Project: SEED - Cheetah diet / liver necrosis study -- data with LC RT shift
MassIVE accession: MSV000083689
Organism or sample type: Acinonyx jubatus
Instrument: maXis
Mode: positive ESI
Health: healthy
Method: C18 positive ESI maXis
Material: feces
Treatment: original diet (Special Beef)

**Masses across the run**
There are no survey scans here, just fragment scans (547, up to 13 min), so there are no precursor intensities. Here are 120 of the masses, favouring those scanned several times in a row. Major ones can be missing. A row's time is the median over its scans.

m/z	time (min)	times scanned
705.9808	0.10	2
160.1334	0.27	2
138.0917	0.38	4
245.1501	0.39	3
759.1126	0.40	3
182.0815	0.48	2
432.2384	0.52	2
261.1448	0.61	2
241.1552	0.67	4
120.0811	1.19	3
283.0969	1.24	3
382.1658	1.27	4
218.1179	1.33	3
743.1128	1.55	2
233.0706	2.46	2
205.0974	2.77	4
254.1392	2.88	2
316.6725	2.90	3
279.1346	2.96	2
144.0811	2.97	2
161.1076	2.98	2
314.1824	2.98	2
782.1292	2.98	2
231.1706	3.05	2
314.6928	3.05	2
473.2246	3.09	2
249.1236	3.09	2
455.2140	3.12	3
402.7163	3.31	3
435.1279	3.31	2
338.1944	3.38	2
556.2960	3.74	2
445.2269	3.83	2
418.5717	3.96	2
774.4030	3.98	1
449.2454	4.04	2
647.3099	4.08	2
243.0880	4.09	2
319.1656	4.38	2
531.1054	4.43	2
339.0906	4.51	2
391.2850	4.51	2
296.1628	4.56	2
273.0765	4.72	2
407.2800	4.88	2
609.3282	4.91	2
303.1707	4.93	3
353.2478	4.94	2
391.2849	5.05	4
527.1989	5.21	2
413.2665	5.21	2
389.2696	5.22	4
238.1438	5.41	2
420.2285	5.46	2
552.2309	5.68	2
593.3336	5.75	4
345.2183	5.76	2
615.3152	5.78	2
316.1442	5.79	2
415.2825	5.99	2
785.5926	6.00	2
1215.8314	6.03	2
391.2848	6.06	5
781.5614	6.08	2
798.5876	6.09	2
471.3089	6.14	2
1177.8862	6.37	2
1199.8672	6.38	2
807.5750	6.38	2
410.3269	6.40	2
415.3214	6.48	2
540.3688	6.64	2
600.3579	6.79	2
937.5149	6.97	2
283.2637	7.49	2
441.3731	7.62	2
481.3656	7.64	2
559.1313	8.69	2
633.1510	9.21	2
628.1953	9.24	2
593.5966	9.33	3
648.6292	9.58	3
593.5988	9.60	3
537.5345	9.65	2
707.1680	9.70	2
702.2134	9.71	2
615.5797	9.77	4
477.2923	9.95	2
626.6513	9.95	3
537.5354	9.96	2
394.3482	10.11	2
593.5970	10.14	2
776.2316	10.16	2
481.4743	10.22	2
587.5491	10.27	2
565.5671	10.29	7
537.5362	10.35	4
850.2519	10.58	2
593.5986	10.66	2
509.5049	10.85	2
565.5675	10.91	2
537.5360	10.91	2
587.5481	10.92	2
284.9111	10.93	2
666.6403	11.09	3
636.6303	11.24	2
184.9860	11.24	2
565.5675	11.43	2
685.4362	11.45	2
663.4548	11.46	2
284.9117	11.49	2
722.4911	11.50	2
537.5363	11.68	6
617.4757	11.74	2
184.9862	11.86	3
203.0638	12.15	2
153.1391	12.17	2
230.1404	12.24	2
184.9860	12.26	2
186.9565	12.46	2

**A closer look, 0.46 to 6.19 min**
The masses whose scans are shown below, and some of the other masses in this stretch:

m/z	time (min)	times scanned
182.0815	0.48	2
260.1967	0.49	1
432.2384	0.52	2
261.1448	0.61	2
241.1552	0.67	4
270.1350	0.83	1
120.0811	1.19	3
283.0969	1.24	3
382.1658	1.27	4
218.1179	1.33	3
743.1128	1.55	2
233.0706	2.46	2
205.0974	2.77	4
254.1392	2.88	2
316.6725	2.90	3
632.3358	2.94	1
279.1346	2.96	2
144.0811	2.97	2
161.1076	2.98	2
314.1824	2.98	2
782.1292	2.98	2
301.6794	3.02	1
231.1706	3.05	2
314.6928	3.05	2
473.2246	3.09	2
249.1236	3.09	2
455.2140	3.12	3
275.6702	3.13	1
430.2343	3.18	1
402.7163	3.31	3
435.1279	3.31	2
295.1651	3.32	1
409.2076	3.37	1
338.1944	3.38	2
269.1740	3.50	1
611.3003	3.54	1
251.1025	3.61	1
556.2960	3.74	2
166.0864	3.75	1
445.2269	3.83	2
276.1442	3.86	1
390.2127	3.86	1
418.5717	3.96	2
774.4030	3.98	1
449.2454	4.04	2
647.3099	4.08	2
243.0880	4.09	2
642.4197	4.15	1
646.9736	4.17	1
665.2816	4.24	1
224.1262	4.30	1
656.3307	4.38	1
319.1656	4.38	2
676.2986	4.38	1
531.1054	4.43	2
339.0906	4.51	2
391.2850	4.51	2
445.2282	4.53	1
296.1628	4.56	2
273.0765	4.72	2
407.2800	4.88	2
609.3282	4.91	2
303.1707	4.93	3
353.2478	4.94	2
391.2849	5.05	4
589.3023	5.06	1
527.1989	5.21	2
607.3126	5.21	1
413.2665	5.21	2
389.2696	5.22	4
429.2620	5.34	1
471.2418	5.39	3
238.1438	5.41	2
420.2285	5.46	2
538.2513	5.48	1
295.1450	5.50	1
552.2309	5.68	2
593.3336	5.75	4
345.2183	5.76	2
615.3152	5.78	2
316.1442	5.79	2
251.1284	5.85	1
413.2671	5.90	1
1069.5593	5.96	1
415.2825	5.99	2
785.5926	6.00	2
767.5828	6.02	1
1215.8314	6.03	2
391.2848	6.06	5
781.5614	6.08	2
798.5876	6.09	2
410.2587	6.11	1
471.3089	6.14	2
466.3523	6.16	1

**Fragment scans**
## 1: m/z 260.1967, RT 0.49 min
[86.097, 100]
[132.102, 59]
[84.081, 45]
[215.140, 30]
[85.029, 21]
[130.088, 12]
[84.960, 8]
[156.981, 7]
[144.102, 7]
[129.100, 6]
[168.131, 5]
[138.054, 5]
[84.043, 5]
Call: Ion formula C12H26N3O3+; adduct and structure open. Class: Carboxylic acids and derivatives.
Assigned peaks:
- 84.081: C5H10N+ (C7H16N2O3 lost)
- 85.029: C4H5O2+ (C8H21N3O lost)
- 86.097: C5H12N+ (C7H14N2O3 lost)
- 132.102: C6H14NO2+ (C6H12N2O lost)
- 138.054: C7H8NO2+
- 144.102: C7H14NO2+ (C5H12N2O lost)
- 215.140: C10H19N2O3+ (C2H7N lost)

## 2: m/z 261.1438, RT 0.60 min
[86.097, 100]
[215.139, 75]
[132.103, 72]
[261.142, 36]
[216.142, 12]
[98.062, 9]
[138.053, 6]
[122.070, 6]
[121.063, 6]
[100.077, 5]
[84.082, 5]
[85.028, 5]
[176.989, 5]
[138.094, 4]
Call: C11H21N2O5+; most likely C11H20N2O5 as [M+H]+. No structure assigned.
Assigned peaks:
- 84.082: C5H10N+ (C6H11NO5 lost)
- 85.028: C4H5O2+ (C7H16N2O3 lost)
- 86.097: C5H12N+ (C6H9NO5 lost)
- 132.103: C6H14NO2+ (C5H7NO3 lost)
- 215.139: C10H19N2O3+ (CH2O2 lost)
- 261.142: C11H21N2O5+ precursor
Structure candidates for C11H20N2O5 [M+H]+, most likely first:
- gamma-Glu-Ile, CCC(C)C(NC(=O)CCC(N)C(=O)O)C(=O)O (11%)
- gamma-Glutamylleucine, CC(C)CC(NC(=O)CCC(N)C(=O)O)C(=O)O (3%)
- none of these (86%)

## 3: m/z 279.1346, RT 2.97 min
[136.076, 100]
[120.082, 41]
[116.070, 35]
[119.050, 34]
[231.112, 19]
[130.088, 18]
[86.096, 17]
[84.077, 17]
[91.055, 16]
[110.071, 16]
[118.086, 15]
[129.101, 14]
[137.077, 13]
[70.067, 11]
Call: C14H19N2O4+; most likely C14H18N2O4 as [M+H]+. No structure assigned. Class: Carboxylic acids and derivatives.
Assigned peaks:
- 86.096: C5H12N+ (C9H7NO4 lost)
- 116.070: C5H10NO2+ (C9H9NO2 lost)
- 118.086: C5H12NO2+ (C9H7NO2 lost)
- 120.082: C8H10N+ (C6H9NO4 lost)
- 136.076: C8H10NO+ (C6H9NO3 lost)
Structure candidates for C14H18N2O4 [M+H]+, most likely first:
- tyrosyl-proline, NC(Cc1ccc(O)cc1)C(=O)N1CCCC1C(=O)O (10%)
- none of these (90%)

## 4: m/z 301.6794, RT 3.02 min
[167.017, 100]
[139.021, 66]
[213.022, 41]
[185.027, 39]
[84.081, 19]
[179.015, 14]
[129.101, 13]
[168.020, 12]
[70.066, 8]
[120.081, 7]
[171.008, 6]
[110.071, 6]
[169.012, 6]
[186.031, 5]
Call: Low-mass fragments fit 84.081 C5H10N+.

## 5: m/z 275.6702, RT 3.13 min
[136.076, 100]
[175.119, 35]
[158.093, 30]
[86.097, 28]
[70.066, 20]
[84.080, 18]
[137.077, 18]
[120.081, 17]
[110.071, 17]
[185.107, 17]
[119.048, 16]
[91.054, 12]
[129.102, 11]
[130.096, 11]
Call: Low-mass fragments fit 70.066 C4H8N+.

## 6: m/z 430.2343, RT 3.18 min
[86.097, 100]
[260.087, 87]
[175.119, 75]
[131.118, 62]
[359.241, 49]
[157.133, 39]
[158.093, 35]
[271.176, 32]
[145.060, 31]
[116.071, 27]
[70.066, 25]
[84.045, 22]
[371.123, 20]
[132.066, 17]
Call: Low-mass fragments fit 158.093 C6H12N3O2+, 132.066 C5H10NO3+, 131.118 C6H15N2O+, 116.071 C5H10NO2+, 86.097 C5H12N+, 70.066 C4H8N+.

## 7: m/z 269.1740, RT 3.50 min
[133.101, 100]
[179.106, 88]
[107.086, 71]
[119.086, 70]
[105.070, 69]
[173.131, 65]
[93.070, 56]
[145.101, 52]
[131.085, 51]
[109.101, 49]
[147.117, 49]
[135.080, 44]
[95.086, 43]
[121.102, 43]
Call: Ion formula C15H25O4+; adduct and structure open. Class: Prenol lipids.
Assigned peaks:
- 93.070: C7H9+ (C8H16O4 lost)
- 95.086: C7H11+ (C8H14O4 lost)
- 105.070: C8H9+ (C7H16O4 lost)
- 107.086: C8H11+ (C7H14O4 lost)
- 109.101: C8H13+ (C7H12O4 lost)
- 119.086: C9H11+ (C6H14O4 lost)
- 121.102: C9H13+ (C6H12O4 lost)
- 131.085: C10H11+
- 133.101: C10H13+ (C5H12O4 lost)
- 135.080: C9H11O+ (C6H14O3 lost)
- 145.101: C11H13+
- 147.117: C11H15+ (C4H10O4 lost)
Structure candidates for C15H24O4 [M+H]+, most likely first:
- Deoxydihydro-artemisinin, CC1CCC2C(C)C(O)OC3OC4(C)CCC1C32O4 (6%)
- CC1CCC2C(C)COC3OC4(C)CCC1C32OO4 (4%)
- none of these (90%)

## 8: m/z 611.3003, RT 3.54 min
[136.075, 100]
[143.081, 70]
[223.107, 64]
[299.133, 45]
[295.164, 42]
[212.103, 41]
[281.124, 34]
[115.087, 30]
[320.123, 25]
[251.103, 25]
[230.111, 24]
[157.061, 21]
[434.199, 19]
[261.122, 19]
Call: Low-mass fragments fit 157.061 C6H9N2O3+, 115.087 C5H11N2O+.

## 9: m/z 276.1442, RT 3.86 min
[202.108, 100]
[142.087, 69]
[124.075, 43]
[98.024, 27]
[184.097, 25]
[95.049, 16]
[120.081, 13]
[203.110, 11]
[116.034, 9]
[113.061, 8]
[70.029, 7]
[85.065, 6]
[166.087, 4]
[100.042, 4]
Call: C12H22NO6+; most likely C12H21NO6 as [M+H]+. No structure assigned.
Assigned peaks:
- 70.029: C3H4NO+
- 85.065: C5H9O+ (C7H13NO5 lost)
- 95.049: C6H7O+ (C6H15NO5 lost)
- 98.024: C4H4NO2+ (C8H18O4 lost)
- 113.061: C6H9O2+ (C6H13NO4 lost)
- 116.034: C4H6NO3+ (C8H16O3 lost)
- 120.081: C8H10N+
- 124.075: C7H10NO+ (C5H12O5 lost)
- 142.087: C7H12NO2+ (C5H10O4 lost)
- 166.087: C9H12NO2+
- 184.097: C9H14NO3+ (C3H8O3 lost)
- 202.108: C9H16NO4+ (C3H6O2 lost)
Structure candidates for C12H21NO6 [M+H]+, most likely first:
- CCC(=O)OCC(C)(C)C(O)C(=O)NCCC(=O)O (in silico) (20%)
- CCC(=O)OC(=O)CCNC(=O)C(O)C(C)(C)CO (5%)
- none of these (75%)

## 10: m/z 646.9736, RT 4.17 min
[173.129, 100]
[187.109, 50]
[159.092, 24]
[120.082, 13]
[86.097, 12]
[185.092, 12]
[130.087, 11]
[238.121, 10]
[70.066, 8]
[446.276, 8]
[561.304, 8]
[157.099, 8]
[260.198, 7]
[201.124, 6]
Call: Low-mass fragments fit 159.092 C10H11N2+, 130.087 C6H12NO2+, 120.082 C8H10N+, 86.097 C5H12N+.

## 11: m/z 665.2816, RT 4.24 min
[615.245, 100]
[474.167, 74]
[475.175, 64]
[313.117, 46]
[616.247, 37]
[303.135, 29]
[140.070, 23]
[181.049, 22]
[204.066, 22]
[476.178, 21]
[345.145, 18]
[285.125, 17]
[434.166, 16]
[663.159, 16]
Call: C34H41N4O10+; most likely C34H40N4O10 as [M+H]+. No structure assigned. Class: Tetrapyrroles and derivatives.
Assigned peaks:
- 140.070: C7H10NO2+
- 181.049: C7H7N3O3+•
- 204.066: C11H10NO3+
- 303.135: C16H19N2O4+
- 313.117: C14H19NO7+•
- 345.145: C18H21N2O5+
- 434.166: C16H26N4O10+•
- 474.167: C26H24N3O6+ (C8H17NO4 lost)
- 475.175: C28H27O7+ (C6H14N4O3 lost)
- 615.245: C33H35N4O8+

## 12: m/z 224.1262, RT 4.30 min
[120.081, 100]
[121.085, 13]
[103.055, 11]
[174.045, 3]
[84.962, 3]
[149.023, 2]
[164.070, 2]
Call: C10H19NNaO3+; most likely C10H19NO3 as [M+Na]+. No structure assigned. This ion alone may not settle the call.
Assigned peaks:
- 103.055: C8H7+
- 120.081: C8H10N+

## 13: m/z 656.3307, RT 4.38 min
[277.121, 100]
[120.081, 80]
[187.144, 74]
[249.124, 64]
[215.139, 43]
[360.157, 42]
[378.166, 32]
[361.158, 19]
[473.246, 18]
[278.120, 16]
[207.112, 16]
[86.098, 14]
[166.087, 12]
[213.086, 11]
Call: C33H46N5O9+; most likely C33H45N5O9 as [M+H]+. No structure assigned. Class: Carboxylic acids and derivatives.
Assigned peaks:
- 120.081: C8H10N+
- 166.087: C9H12NO2+
- 187.144: C9H19N2O2+
- 207.112: C9H13N5O+•
- 213.086: C7H11N5O3+•
- 249.124: C13H17N2O3+
- 277.121: C17H15N3O+•
- 360.157: C18H22N3O5+
- 378.166: C18H24N3O6+
- 473.246: C29H33N2O4+ (C4H13N3O5 lost)
Structure candidates for C33H45N5O9 [M+H]+, most likely first:
- CCC(C)C(NC(=O)C(NC(=O)C(CCC(=O)O)NC(=O)C(N)Cc1ccccc1)C(C)O)C(=O)NC(Cc1ccccc1)C(=O)O (in silico) (12%)
- CC(C)CC(NC(=O)C(NC(=O)C(CCC(=O)O)NC(=O)C(N)Cc1ccccc1)C(C)O)C(=O)NC(Cc1ccccc1)C(=O)O (in silico) (7%)
- none of these (81%)

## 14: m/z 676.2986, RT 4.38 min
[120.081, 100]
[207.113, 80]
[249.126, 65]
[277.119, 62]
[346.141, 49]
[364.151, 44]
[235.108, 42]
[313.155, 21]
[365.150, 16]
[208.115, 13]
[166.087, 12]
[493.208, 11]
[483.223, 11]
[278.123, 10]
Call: C35H42N5O9+; most likely C35H41N5O9 as [M+H]+. No structure assigned. Class: Carboxylic acids and derivatives.
Assigned peaks:
- 120.081: C8H10N+
- 166.087: C9H12NO2+
- 207.113: C11H15N2O2+
- 235.108: C12H15N2O3+
- 277.119: C14H17N2O4+
- 313.155: C18H21N2O3+
- 346.141: C17H20N3O5+
- 364.151: C17H22N3O6+
- 365.150: C21H21N2O4+
- 493.208: C26H29N4O6+ (C9H13NO3 lost)
Structure candidates for C35H41N5O9 [M+H]+, most likely first:
- NC(Cc1ccccc1)C(=O)NC(CCC(=O)O)C(=O)NC(CO)C(=O)NC(Cc1ccccc1)C(=O)NC(Cc1ccccc1)C(=O)O (in silico) (19%)
- NC(CO)C(=O)NC(Cc1ccccc1)C(=O)NC(CCC(=O)O)C(=O)NC(Cc1ccccc1)C(=O)NC(Cc1ccccc1)C(=O)O (in silico) (3%)
- none of these (78%)

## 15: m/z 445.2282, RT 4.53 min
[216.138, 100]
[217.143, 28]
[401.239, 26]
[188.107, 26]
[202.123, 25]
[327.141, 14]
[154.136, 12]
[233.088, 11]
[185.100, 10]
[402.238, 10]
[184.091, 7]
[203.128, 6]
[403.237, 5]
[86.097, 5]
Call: Precursor loses CO2 to 401.239. Low-mass fragments fit 86.097 C5H12N+.

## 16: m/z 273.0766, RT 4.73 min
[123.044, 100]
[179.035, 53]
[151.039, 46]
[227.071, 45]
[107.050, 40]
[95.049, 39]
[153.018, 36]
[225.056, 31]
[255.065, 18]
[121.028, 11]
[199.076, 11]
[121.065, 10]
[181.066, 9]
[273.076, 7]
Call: [M+H]+ of C15H12O5; best candidate, uncertain: BIDD:ER0071, O=C1c2c(O)cc(O)cc2OCC1c1ccc(O)cc1. Class: Isoflavonoids.
Assigned peaks:
- 95.049: C6H7O+ (C9H6O4 lost)
- 107.050: C7H7O+ (C8H6O4 lost)
- 121.028: C7H5O2+ (C8H8O3 lost)
- 121.065: C8H9O+ (C7H4O4 lost)
- 123.044: C7H7O2+ (C8H6O3 lost)
- 151.039: C8H7O3+ (C7H6O2 lost)
- 153.018: C7H5O4+ (C8H8O lost)
- 179.035: C9H7O4+ (C6H6O lost)
- 199.076: C13H11O2+ (C2H2O3 lost)
- 225.056: C14H9O3+ (CH4O2 lost)
- 227.071: C14H11O3+ (CH2O2 lost)
- 255.065: C15H11O4+ (H2O lost)
- 273.076: C15H13O5+ precursor
Structure candidates for C15H12O5 [M+H]+, most likely first:
- BIDD:ER0071, O=C1c2c(O)cc(O)cc2OCC1c1ccc(O)cc1 (51%)
- 6-Hydroxydihydrodaidzein, O=C1c2cc(O)c(O)cc2OCC1c1ccc(O)cc1 (18%)
- 8-Hydroxydihydrodaidzein, O=C1c2ccc(O)c(O)c2OCC1c1ccc(O)cc1 (5%)
- 7,8-dihydroxy-3-(4-hydroxyphenyl)-3,4-dihydrochromen-2-one, O=C1Oc2c(ccc(O)c2O)CC1c1ccc(O)cc1 (4%)
- none of these (22%)

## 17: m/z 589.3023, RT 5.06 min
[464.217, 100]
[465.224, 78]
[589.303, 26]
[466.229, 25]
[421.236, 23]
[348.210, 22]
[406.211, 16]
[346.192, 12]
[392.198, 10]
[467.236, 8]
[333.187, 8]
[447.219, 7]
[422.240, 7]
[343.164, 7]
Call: C33H41N4O6+; most likely C33H40N4O6 as [M+H]+. No structure assigned. Class: Tetrapyrroles and derivatives.
Assigned peaks:
- 346.192: C22H24N3O+
- 348.210: C24H28O2+•
- 392.198: C23H26N3O3+ (C10H15NO3 lost)
- 406.211: C21H30N2O6+•
- 421.236: C22H33N2O6+ (C11H8N2 lost)
- 447.219: C28H31O5+ (C5H10N4O lost)
- 464.217: C26H30N3O5+ (C7H11NO lost)
- 589.303: C33H41N4O6+ precursor
Structure candidates for C33H40N4O6 [M+H]+, most likely first:
- CC=C1C(=CC2=NC(=Cc3[nH]c(CC4NC(=O)C(CC)=C4C)c(C)c3CCC(=O)O)C(CCC(=O)O)=C2C)NC(=O)C1C (in silico) (13%)
- none of these (87%)

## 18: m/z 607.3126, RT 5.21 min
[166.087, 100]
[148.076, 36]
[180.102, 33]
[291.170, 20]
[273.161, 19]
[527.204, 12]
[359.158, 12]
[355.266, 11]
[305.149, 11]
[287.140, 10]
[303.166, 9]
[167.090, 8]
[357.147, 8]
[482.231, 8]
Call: Best ion formula, uncertain: C33H43N4O7+. Class: Tetrapyrroles and derivatives.
Assigned peaks:
- 148.076: C9H10NO+
- 166.087: C9H12NO2+
- 180.102: C10H14NO2+
- 273.161: C16H21N2O2+
- 287.140: C16H19N2O3+
- 291.170: C16H23N2O3+
- 303.166: C12H23N4O5+
- 305.149: C16H21N2O4+
- 359.158: C14H23N4O7+
- 482.231: C26H32N3O6+ (C7H11NO lost)

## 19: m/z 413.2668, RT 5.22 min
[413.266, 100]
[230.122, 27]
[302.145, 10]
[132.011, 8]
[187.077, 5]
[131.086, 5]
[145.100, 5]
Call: Best ion formula, uncertain: C24H38NaO4+. This scan alone may not settle the call.

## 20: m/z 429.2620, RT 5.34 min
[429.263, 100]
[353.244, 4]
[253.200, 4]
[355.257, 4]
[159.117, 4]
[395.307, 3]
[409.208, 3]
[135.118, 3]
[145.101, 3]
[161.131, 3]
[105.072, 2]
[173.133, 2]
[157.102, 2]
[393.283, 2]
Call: Ion formula C24H38NaO5+; adduct and structure open.
Assigned peaks:
- 135.118: C10H15+
- 145.101: C11H13+
- 157.102: C12H13+
- 159.117: C12H15+
- 173.133: C13H17+
- 353.244: C22H34NaO2+ (C2H4O3 lost)
- 429.263: C24H38NaO5+ precursor

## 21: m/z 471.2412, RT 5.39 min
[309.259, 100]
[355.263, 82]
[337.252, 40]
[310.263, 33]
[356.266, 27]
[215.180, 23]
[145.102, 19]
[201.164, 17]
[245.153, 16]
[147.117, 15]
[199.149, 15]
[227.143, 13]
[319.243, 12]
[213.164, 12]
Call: C24H39O7S+; most likely C24H38O7S as [M+H]+. No structure assigned.
Assigned peaks:
- 145.102: C11H13+
- 147.117: C11H15+
- 199.149: C15H19+
- 201.164: C15H21+
- 213.164: C16H21+
- 215.180: C16H23+
- 227.143: C16H19O+
- 245.153: C16H21O2+
- 309.259: C23H33+
Structure candidates for C24H38O7S [M+H]+, most likely first:
- CC(CCC(=O)O)C1CCC2C3CCC4CC(OS(=O)(=O)O)CCC4(C)C3CC(=O)C12C (in silico) (13%)
- none of these (87%)

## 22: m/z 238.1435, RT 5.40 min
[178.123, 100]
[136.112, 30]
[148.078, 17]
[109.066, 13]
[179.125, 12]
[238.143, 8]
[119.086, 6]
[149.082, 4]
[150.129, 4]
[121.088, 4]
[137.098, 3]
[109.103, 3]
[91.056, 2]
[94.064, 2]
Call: C13H20NO3+; most likely C13H19NO3 as [M+H]+. No structure assigned. This scan alone may not settle the call.
Assigned peaks:
- 109.066: C7H9O+ (C6H11NO2 lost)
- 119.086: C9H11+ (C4H9NO3 lost)
- 136.112: C9H14N+ (C4H6O3 lost)
- 178.123: C11H16NO+ (C2H4O2 lost)
- 238.143: C13H20NO3+ precursor

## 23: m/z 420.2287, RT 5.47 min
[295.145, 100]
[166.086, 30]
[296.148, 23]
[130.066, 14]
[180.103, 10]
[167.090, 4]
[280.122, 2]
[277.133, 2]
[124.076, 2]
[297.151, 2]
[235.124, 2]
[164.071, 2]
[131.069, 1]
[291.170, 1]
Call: Best ion formula, uncertain: C25H30N3O3+.
Assigned peaks:
- 130.066: C9H8N+
- 166.086: C9H12NO2+
- 180.103: C10H14NO2+
- 295.145: C18H19N2O2+ (C7H11NO lost)

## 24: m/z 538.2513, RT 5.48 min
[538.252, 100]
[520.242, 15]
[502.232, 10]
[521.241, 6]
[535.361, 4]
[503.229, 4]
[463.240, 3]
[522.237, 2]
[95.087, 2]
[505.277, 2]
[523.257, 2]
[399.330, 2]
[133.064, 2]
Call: Best ion formula, uncertain: C30H34F2N3O4+. This scan alone may not settle the call.
Assigned peaks:
- 133.064: C9H9O+
- 502.232: C30H30F2N3O2+ (2 H2O lost)
- 520.242: C30H32F2N3O3+ (H2O lost)
- 538.252: C30H34F2N3O4+ precursor
Structure candidates for C30H33F2N3O4 [M+H]+, most likely first:
- CC(C)(O)c1ccc(CN2CCC(c3ccc4ncc(C5CCC(=O)NC5=O)cc4c3F)C(C)(O)C2)cc1F (14%)
- Cc1cccc(C(F)F)c1Oc1ccc(C(C)(C)O)cc1-c1cn(C)c(=O)c2[nH]c(C(=O)NC(C)(C)C)cc12 (4%)
- none of these (82%)

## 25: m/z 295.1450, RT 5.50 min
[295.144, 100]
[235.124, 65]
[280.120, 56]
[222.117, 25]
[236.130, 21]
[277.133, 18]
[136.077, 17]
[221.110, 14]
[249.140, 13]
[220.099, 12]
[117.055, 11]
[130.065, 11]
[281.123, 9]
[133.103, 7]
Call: C18H19N2O2+; most likely C18H18N2O2 as [M+H]+. No structure assigned.

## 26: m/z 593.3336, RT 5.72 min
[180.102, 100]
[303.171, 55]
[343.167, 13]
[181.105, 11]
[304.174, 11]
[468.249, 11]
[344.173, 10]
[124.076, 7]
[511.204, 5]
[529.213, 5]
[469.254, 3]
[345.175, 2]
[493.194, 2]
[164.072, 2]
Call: [M+H]+ of C33H44N4O6; best candidate, uncertain: Urobilinogen, CCC1=C(C)C(Cc2[nH]c(Cc3[nH]c(CC4NC(=O)C(C)=C4CC)c(C)c3CCC(=O)O)c(CCC(=O)O)c2C)NC1=O. Class: Tetrapyrroles and derivatives.
Assigned peaks:
- 124.076: C7H10NO+
- 180.102: C10H14NO2+
- 303.171: C17H23N2O3+
- 343.167: C19H23N2O4+
- 468.249: C26H34N3O5+ (C7H11NO lost)
Structure candidates for C33H44N4O6 [M+H]+, most likely first:
- Urobilinogen, CCC1=C(C)C(Cc2[nH]c(Cc3[nH]c(CC4NC(=O)C(C)=C4CC)c(C)c3CCC(=O)O)c(CCC(=O)O)c2C)NC1=O (68%)
- CCC1=C(C)C(Cc2[nH]c(Cc3[nH]c(CC4NC(=O)C(CC)=C4C)c(C)c3CCC(=O)O)c(CCC(=O)O)c2C)NC1=O (6%)
- none of these (26%)

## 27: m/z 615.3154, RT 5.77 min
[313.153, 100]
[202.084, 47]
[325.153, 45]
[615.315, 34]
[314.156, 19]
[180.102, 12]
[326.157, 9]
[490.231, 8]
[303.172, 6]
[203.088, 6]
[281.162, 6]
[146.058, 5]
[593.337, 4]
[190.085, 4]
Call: Elutes with scan 26, and together they fit one molecule, C33H44N4O6, as [M+H]+ there and [M+Na]+ here. Likely Urobilinogen, CCC1=C(C)C(Cc2[nH]c(Cc3[nH]c(CC4NC(=O)C(C)=C4CC)c(C)c3CCC(=O)O)c(CCC(=O)O)c2C)NC1=O (C33H44N4O6, [M+Na]+). Class: Tetrapyrroles and derivatives.
Assigned peaks:
- 146.058: C7H9NNaO+
- 180.102: C10H14NO2+
- 202.084: C10H13NNaO2+
- 325.153: C17H22N2NaO3+
- 490.231: C26H33N3NaO5+ (C7H11NO lost)
- 615.315: C33H44N4NaO6+ precursor
Structure candidates for C33H44N4O6 [M+Na]+, most likely first:
- Urobilinogen, CCC1=C(C)C(Cc2[nH]c(Cc3[nH]c(CC4NC(=O)C(C)=C4CC)c(C)c3CCC(=O)O)c(CCC(=O)O)c2C)NC1=O (71%)
- CCC1=C(C)C(Cc2[nH]c(Cc3[nH]c(CC4NC(=O)C(CC)=C4C)c(C)c3CCC(=O)O)c(CCC(=O)O)c2C)NC1=O (8%)
- none of these (21%)

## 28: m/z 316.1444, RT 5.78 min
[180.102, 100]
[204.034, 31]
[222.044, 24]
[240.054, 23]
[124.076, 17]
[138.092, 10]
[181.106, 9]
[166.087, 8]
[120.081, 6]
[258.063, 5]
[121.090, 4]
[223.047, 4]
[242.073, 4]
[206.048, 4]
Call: Probably not a sample metabolite as such: calcium adduct ion, CaC13H26NO5+.

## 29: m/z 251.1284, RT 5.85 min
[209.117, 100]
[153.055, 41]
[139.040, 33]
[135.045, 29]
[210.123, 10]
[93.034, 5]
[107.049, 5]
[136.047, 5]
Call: C14H19O4+; most likely C14H18O4 as [M+H]+. No structure assigned.
Assigned peaks:
- 93.034: C6H5O+ (C8H14O3 lost)
- 107.049: C7H7O+ (C7H12O3 lost)
- 135.045: C8H7O2+ (C6H12O2 lost)
- 139.040: C7H7O3+ (C7H12O lost)
- 153.055: C8H9O3+ (C6H10O lost)
- 209.117: C12H17O3+ (C2H2O lost)

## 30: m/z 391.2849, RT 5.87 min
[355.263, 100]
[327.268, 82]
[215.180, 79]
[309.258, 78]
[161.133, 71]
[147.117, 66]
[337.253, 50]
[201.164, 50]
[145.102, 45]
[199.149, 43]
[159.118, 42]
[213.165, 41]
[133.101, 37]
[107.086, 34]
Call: Putatively 12-Ketolithocholic acid (C24H38O4, [M+H]+): CC(CCC(=O)O)C1CCC2C3CCC4CC(O)CCC4(C)C3CC(=O)C12C. Class: Lipids and lipid-like molecules / Steroids and steroid derivatives.
Assigned peaks:
- 107.086: C8H11+
- 133.101: C10H13+
- 145.102: C11H13+
- 147.117: C11H15+
- 159.118: C12H15+
- 161.133: C12H17+
- 199.149: C15H19+ (C9H20O4 lost)
- 201.164: C15H21+ (C9H18O4 lost)
- 213.165: C16H21+ (C8H18O4 lost)
- 215.180: C16H23+ (C8H16O4 lost)
- 309.258: C23H33+
- 327.268: C23H35O+ (CH2O2 + H2O lost)
- 337.253: C24H33O+ (3 H2O lost)
- 355.263: C24H35O2+ (2 H2O lost)

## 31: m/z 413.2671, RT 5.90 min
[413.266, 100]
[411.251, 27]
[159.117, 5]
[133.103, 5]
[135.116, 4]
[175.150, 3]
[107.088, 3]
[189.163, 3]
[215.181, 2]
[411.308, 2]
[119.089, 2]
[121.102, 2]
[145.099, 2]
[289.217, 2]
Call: C24H38NaO4+; most likely C24H38O4 as [M+Na]+. No structure assigned.

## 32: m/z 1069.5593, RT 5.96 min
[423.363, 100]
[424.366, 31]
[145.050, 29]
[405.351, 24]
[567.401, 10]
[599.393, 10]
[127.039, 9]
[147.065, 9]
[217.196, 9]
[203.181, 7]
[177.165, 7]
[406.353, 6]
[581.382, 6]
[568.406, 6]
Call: [M+H]+ of C54H84O21; probably Soyasaponin bg, CC1=C(O)C(=O)CC(OC2CC(C)(C)CC3C4=CCC5C6(C)CCC(OC7OC(C(=O)O)C(O)C(O)C7OC7OC(CO)C(O)C(O)C7OC7OC(C)C(O)C(O)C7O)C(C)(CO)C6CCC5(C)C4(C)CCC23C)O1 or a near isomer.
Assigned peaks:
- 127.039: C6H7O3+
- 145.050: C6H9O4+
- 147.065: C6H11O4+
- 177.165: C13H21+
- 217.196: C16H25+
- 405.351: C30H45+
- 423.363: C30H47O+

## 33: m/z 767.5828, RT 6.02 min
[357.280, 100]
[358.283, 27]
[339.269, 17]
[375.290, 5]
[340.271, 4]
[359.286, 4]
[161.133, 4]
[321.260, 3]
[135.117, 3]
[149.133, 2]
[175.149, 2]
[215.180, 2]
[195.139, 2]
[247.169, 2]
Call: C48H79O7+; most likely C48H78O7 as [M+H]+. No structure assigned. Class: Steroids and steroid derivatives.
Assigned peaks:
- 339.269: C24H35O+
- 357.280: C24H37O2+
- 375.290: C24H39O3+
Structure candidates for C48H78O7 [M+H]+, most likely first:
- CC(CCC(=O)OC1CCC2(C)C(C1)CC(O)C1C2CCC2(C)C(C(C)CCC(=O)O)CCC12)C1CCC2C3C(O)CC4CC(O)CCC4(C)C3CCC12C (12%)
- CC(CCC(=O)OC1CCC2(C)C(CCC3C2CC(O)C2(C)C(C(C)CCC(=O)O)CCC32)C1)C1CCC2C3CCC4CC(O)CCC4(C)C3CC(O)C12C (8%)
- CC(CCC(=O)O)C1CCC2C3C(O)CC4CC(OC(=O)CCC(C)C5CCC6C7CCC8CC(O)CCC8(C)C7CC(O)C56C)CCC4(C)C3CCC12C (3%)
- CC(CCC(=O)OC1CCC2(C)C(C1)CC(O)C1C2CCC2(C)C(C(C)CCC(=O)O)CCC12)C1CCC2C3CC(O)C4CC(O)CCC4(C)C3CCC12C (3%)
- CC(CCC(=O)OC1CC2CC(O)CCC2(C)C2CCC3(C)C(C(C)CCC(=O)O)CCC3C12)C1CCC2C3C(O)CC4CC(O)CCC4(C)C3CCC12C (3%)
- none of these (71%)

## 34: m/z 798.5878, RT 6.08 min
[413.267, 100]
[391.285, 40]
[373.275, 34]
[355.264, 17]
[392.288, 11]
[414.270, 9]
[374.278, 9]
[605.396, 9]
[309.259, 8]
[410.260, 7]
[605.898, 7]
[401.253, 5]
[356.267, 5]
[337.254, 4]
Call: This mass peaks at the same time as that of scan 30, and together they fit one molecule, C24H38O4, as [M+H]+ there and [2M+NH4]+ here. The ion is then C48H80NO8+.

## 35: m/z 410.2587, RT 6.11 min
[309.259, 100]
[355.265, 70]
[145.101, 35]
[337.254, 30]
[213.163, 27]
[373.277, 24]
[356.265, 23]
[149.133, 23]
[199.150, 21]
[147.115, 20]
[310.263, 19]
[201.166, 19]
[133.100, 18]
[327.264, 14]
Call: Low-mass fragments fit 149.133 C11H17+.

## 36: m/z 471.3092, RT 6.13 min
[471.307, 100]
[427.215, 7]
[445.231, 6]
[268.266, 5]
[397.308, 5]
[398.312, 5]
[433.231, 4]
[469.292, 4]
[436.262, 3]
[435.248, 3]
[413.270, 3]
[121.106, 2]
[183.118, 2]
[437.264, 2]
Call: Ion formula C27H44NaO5+; adduct and structure open. This ion alone may not settle the call.

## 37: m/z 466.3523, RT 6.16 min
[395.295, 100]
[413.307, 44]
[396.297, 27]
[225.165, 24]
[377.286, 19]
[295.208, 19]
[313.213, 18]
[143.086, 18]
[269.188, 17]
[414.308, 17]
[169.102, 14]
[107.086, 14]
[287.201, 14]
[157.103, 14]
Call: Ion formula C27H48NO5+; adduct and structure open. Class: Steroids and steroid derivatives.
Assigned peaks:
- 107.086: C8H11+
- 143.086: C11H11+
- 169.102: C13H13+
- 225.165: C17H21+
- 377.286: C27H37O+
- 395.295: C27H39O2+
- 413.307: C27H41O3+ (2 H2O + NH3 lost)

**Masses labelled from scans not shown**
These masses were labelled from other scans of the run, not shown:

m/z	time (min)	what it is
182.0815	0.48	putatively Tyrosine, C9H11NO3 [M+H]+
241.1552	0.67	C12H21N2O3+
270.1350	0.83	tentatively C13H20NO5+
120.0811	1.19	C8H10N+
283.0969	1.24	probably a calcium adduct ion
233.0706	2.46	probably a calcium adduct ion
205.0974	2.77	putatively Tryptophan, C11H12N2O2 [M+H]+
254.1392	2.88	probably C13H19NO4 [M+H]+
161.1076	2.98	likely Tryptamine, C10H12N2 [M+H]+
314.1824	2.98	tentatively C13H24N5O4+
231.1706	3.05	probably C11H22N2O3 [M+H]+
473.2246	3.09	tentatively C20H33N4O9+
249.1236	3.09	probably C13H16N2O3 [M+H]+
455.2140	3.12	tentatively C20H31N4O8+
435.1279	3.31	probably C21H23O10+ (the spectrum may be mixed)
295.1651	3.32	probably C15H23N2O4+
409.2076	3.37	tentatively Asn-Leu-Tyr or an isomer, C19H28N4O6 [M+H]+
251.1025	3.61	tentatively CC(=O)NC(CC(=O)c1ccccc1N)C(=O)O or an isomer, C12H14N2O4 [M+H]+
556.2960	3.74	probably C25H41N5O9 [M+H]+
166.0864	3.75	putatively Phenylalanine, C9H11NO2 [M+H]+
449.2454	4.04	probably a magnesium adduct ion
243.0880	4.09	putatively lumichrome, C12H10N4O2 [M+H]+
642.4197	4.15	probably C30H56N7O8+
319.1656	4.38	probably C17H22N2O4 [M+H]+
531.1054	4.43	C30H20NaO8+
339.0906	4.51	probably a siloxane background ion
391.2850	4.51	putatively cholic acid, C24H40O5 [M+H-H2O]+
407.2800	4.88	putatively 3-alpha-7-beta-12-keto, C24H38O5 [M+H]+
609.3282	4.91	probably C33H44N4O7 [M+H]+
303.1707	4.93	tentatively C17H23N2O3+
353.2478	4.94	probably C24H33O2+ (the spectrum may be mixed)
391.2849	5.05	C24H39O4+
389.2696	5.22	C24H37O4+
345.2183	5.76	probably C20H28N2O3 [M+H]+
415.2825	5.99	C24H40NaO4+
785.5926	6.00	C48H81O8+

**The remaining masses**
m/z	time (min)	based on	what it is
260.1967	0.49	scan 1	C12H26N3O3+
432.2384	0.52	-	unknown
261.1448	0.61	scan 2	probably C11H20N2O5 [M+H]+
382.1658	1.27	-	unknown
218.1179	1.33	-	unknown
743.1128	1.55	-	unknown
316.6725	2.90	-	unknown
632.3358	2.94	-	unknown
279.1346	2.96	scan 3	probably C14H18N2O4 [M+H]+
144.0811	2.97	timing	probably [M+H-NH3]+ of the molecule that gives 161.1076 (likely Tryptamine)
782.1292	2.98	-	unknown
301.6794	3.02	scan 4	unknown
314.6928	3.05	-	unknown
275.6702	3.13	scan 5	unknown
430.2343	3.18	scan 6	unknown
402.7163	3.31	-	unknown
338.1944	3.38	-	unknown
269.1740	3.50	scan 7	C15H25O4+
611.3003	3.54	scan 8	unknown
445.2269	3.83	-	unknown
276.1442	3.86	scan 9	probably C12H21NO6 [M+H]+
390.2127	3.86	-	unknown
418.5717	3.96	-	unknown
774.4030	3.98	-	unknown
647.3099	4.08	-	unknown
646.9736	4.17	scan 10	unknown
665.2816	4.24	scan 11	probably C34H40N4O10 [M+H]+
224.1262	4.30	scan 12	probably C10H19NO3 [M+Na]+
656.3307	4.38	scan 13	probably C33H45N5O9 [M+H]+
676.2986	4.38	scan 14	probably C35H41N5O9 [M+H]+
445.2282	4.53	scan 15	unknown
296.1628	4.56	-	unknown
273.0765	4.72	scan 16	tentatively BIDD:ER0071, C15H12O5 [M+H]+
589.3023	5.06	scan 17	probably C33H40N4O6 [M+H]+
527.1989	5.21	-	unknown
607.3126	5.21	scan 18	tentatively C33H43N4O7+
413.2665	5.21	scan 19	tentatively C24H38NaO4+
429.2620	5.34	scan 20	C24H38NaO5+
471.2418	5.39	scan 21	probably C24H38O7S [M+H]+
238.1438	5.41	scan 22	probably C13H19NO3 [M+H]+
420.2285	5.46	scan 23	tentatively C25H30N3O3+
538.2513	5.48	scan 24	tentatively C30H34F2N3O4+
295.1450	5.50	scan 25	probably C18H18N2O2 [M+H]+
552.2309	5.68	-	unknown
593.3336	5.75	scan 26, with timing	probably [M+H]+ of the molecule that gives 615.3152 (likely Urobilinogen)
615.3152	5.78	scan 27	likely Urobilinogen, C33H44N4O6 [M+Na]+
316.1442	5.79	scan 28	probably a calcium adduct ion
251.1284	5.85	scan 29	probably C14H18O4 [M+H]+
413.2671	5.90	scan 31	probably C24H38O4 [M+Na]+
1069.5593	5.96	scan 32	likely Soyasaponin bg or an isomer, C54H84O21 [M+H]+
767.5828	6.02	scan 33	probably C48H78O7 [M+H]+
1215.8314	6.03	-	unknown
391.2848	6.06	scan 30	putatively 12-Ketolithocholic acid, C24H38O4 [M+H]+
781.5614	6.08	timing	probably [2M+H]+ of the molecule that gives 391.2848 (putatively 12-Ketolithocholic acid)
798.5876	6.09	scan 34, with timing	probably [2M+NH4]+ of the molecule that gives 391.2848 (putatively 12-Ketolithocholic acid)
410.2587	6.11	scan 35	unknown
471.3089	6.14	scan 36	probably C27H44NaO5+
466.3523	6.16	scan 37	C27H48NO5+

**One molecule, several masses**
- At 2.98 min, 2 masses probably come from one molecule, likely Tryptamine (C10H12N2): 161.1076 [M+H]+ and 144.0811 [M+H-NH3]+.
- At 5.78 min, 2 masses probably come from one molecule, likely Urobilinogen (C33H44N4O6): 615.3152 [M+Na]+ and 593.3336 [M+H]+.
- At 6.06 min, 3 masses probably come from one molecule, putatively 12-Ketolithocholic acid (C24H38O4): 391.2848 [M+H]+, 781.5614 [2M+H]+ and 798.5876 [2M+NH4]+.